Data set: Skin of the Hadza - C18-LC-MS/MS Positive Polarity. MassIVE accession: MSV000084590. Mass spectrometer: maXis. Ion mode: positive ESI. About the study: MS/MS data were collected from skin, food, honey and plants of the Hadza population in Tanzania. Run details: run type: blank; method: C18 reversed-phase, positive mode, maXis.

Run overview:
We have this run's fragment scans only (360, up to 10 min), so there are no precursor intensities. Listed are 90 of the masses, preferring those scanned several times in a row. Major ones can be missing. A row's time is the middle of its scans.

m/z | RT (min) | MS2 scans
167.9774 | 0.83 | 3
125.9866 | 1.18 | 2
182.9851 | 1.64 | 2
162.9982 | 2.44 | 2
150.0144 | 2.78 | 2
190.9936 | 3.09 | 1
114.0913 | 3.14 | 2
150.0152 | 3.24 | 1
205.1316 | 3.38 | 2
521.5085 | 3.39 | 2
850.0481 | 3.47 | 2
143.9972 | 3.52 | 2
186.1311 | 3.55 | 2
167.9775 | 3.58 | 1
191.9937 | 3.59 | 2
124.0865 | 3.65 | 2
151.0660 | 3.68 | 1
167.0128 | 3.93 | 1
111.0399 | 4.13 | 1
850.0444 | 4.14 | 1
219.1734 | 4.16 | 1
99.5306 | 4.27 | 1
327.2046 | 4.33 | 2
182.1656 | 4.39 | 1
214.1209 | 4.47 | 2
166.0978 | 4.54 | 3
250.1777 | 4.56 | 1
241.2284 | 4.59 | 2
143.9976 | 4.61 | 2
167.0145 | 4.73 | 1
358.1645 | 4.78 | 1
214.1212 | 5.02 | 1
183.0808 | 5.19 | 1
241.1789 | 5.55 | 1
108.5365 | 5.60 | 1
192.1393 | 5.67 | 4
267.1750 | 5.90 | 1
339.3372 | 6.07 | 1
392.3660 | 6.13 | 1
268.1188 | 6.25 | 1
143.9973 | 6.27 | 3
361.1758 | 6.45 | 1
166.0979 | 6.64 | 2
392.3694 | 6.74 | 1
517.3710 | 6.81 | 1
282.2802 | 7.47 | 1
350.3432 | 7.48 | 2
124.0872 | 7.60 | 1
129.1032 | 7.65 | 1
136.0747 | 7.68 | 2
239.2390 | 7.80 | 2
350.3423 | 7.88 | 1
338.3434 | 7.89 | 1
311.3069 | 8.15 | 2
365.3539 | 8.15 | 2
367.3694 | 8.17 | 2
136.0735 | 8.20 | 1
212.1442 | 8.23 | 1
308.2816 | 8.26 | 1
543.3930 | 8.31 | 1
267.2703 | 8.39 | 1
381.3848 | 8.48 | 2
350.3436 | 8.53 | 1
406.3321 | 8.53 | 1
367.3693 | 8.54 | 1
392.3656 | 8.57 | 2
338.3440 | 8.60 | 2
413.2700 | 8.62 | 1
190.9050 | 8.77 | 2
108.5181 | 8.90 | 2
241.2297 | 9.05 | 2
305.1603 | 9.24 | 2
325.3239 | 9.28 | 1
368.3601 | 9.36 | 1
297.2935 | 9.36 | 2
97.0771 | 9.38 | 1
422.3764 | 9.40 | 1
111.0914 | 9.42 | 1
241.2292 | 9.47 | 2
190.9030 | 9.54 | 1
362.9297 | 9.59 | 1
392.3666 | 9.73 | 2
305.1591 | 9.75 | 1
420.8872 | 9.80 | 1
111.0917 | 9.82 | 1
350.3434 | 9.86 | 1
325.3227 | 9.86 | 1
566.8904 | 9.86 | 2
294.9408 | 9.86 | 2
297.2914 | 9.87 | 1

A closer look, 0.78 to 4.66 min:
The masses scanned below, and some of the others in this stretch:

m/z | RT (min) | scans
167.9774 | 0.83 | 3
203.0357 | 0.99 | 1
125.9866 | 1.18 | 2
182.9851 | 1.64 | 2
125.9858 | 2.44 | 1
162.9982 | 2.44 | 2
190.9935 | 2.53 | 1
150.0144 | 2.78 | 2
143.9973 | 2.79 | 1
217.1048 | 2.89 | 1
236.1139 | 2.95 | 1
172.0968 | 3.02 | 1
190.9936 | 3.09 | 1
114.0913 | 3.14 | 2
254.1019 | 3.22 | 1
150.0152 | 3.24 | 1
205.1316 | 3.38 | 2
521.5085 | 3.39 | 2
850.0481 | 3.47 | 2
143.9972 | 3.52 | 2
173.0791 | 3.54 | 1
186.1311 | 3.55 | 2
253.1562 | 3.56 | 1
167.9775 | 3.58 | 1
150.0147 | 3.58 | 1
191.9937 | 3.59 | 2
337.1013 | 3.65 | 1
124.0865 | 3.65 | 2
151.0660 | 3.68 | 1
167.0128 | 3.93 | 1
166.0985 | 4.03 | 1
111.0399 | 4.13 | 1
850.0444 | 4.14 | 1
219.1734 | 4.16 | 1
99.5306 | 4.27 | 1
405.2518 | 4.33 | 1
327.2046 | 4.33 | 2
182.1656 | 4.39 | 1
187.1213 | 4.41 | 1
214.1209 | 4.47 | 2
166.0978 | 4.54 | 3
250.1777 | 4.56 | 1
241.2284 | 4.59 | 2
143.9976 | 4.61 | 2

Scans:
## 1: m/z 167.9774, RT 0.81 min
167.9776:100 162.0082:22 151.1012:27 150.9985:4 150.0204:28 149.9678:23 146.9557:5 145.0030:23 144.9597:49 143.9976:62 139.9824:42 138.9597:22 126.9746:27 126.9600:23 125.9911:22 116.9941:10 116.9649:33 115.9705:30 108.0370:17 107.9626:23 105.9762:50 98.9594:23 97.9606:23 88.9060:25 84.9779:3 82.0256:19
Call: Neutral losses: H2O to 149.9678, CO to 139.9824.

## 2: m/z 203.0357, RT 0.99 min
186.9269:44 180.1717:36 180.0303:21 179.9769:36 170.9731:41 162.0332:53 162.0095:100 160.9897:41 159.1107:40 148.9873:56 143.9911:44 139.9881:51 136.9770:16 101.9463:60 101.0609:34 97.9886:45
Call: Neutral losses: C3H6 to 160.9897.

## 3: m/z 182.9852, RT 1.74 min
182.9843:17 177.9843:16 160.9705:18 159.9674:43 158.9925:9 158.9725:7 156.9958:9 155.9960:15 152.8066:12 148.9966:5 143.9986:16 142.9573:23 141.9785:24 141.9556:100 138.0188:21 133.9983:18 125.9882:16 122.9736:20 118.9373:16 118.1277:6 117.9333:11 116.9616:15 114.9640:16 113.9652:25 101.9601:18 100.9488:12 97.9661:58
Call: Reads as inorganic or metal-containing ion. This scan alone may not settle the call. Estimated probability 0.76.

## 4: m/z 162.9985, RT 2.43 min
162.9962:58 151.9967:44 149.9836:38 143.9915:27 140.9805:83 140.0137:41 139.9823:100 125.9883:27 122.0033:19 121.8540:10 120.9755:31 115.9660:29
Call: Reads as inorganic or metal-containing ion. This scan alone may not settle the call. Estimated probability 0.76.

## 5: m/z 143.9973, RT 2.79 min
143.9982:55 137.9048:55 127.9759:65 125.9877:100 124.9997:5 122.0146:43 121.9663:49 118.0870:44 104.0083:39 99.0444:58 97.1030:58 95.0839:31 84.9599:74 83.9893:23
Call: Neutral losses: H2O to 125.9877.

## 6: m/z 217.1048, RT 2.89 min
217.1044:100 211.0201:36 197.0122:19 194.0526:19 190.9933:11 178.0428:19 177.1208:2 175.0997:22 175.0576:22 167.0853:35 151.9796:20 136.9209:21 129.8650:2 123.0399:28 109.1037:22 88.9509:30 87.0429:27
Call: Neutral losses: C3H6 to 175.0576. Small ions: 87.0429 C4H7O2+.

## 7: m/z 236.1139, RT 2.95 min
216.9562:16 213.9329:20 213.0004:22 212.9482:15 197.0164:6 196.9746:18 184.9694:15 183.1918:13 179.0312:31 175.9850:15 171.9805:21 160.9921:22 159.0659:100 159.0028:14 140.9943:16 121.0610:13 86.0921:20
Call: Tentative composition C9H18NO6+. This scan alone may not settle the call. Much of the strong signal is not assigned to this ion.

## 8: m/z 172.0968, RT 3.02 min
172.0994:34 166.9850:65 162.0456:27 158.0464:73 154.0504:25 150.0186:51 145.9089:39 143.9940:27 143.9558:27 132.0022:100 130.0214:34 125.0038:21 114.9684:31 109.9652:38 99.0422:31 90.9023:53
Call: Tentative composition C8H14NO3+. Possibly formed in the source. Much of the strong signal is not assigned to this ion.

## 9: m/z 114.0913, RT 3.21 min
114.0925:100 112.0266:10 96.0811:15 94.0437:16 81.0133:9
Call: C6H12NO+; most likely C6H11NO as [M+H]+. No structure assigned.

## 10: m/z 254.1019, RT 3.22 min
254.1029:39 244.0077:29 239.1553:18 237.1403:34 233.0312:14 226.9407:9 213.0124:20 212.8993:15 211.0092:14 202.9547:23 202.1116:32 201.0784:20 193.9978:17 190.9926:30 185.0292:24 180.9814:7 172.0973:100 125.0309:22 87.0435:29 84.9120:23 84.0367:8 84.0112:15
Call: Tentative composition C10H17NNaO5+. This ion alone may not settle the call. Much of the strong signal is not assigned to this ion.

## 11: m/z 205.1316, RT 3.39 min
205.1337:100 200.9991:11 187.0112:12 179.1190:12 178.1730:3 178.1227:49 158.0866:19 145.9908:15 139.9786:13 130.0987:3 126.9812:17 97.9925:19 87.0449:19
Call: Composition C10H18N2NaO+; not identified further. This ion alone may not settle the call. Much of the strong signal is not assigned to this ion.

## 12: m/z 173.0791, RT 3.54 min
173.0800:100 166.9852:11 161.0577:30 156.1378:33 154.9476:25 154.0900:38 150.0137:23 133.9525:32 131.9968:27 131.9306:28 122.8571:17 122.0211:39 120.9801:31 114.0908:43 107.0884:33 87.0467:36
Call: Tentative composition C6H14NaO4+. The call may need more than this one scan. Much of the strong signal is not assigned to this ion.

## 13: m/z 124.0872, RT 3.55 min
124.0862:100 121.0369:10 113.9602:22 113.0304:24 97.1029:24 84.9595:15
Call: Tentative composition C6H10N3+.

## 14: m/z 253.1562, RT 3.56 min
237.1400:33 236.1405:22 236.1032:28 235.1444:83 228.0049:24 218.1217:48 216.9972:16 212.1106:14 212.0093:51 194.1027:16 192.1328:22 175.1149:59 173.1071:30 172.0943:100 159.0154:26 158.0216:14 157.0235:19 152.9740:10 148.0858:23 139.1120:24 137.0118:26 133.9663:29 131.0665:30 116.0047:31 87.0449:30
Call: Neutral losses: H2O to 235.1444. Small ions: 87.0449 C4H7O2+.

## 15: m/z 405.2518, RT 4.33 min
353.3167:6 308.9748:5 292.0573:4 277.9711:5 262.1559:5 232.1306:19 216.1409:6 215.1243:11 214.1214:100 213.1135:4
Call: Tentative composition C20H37O8+. This scan alone may not settle the call. Estimated probability 0.88.

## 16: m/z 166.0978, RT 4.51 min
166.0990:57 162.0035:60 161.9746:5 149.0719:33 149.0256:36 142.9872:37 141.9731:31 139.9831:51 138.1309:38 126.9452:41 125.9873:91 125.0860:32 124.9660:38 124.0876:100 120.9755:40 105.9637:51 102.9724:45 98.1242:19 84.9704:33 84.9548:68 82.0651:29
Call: Neutral losses: NH3 to 149.0719, C2H2O to 124.0876.

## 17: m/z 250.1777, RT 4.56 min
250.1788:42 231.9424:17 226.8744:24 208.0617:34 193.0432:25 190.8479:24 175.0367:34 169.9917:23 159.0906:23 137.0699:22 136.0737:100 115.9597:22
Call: Tentative composition C13H25NNaO2+. This ion alone may not settle the call. Much of the strong signal is not assigned to this ion.

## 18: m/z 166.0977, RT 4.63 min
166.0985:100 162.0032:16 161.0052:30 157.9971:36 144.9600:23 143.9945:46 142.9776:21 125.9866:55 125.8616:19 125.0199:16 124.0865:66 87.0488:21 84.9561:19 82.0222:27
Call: Tentative composition C8H12N3O+. This scan alone may not settle the call. Much of the strong signal is not assigned to this ion.

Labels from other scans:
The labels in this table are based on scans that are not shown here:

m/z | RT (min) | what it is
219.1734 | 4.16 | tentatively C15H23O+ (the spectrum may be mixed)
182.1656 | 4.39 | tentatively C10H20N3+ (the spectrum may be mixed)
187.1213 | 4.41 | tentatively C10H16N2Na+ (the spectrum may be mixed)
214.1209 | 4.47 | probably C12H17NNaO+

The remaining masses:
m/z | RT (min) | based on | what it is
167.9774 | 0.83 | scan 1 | no label
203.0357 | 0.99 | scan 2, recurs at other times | no label (perhaps background, or a peak's tail)
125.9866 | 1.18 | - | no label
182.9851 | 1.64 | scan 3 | probably an inorganic or metal-containing ion
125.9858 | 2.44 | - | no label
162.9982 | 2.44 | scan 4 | probably an inorganic or metal-containing ion
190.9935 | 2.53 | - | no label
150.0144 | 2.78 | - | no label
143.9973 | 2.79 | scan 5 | no label
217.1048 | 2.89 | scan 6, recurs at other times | no label (perhaps background, or a peak's tail)
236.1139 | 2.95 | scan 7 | tentatively C9H18NO6+ (the spectrum may be mixed)
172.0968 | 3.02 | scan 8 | tentatively C8H14NO3+ (the spectrum may be mixed)
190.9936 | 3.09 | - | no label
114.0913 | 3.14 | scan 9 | probably C6H11NO [M+H]+
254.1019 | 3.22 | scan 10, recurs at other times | tentatively C10H17NNaO5+ (the spectrum may be mixed) (perhaps background, or a peak's tail)
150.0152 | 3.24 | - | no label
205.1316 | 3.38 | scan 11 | probably C10H18N2NaO+ (the spectrum may be mixed)
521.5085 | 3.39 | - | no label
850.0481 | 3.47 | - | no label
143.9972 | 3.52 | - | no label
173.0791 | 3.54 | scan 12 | tentatively C6H14NaO4+ (the spectrum may be mixed)
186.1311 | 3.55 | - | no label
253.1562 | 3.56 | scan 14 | no label
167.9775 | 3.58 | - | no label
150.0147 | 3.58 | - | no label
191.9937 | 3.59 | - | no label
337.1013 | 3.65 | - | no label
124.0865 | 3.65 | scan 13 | tentatively C6H10N3+
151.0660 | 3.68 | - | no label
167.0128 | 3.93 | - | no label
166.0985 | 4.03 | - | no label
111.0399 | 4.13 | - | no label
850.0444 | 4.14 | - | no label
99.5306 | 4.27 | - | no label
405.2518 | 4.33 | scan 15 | tentatively C20H37O8+
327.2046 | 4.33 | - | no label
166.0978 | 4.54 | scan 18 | tentatively C8H12N3O+ (the spectrum may be mixed)
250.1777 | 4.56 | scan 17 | tentatively C13H25NNaO2+ (the spectrum may be mixed)
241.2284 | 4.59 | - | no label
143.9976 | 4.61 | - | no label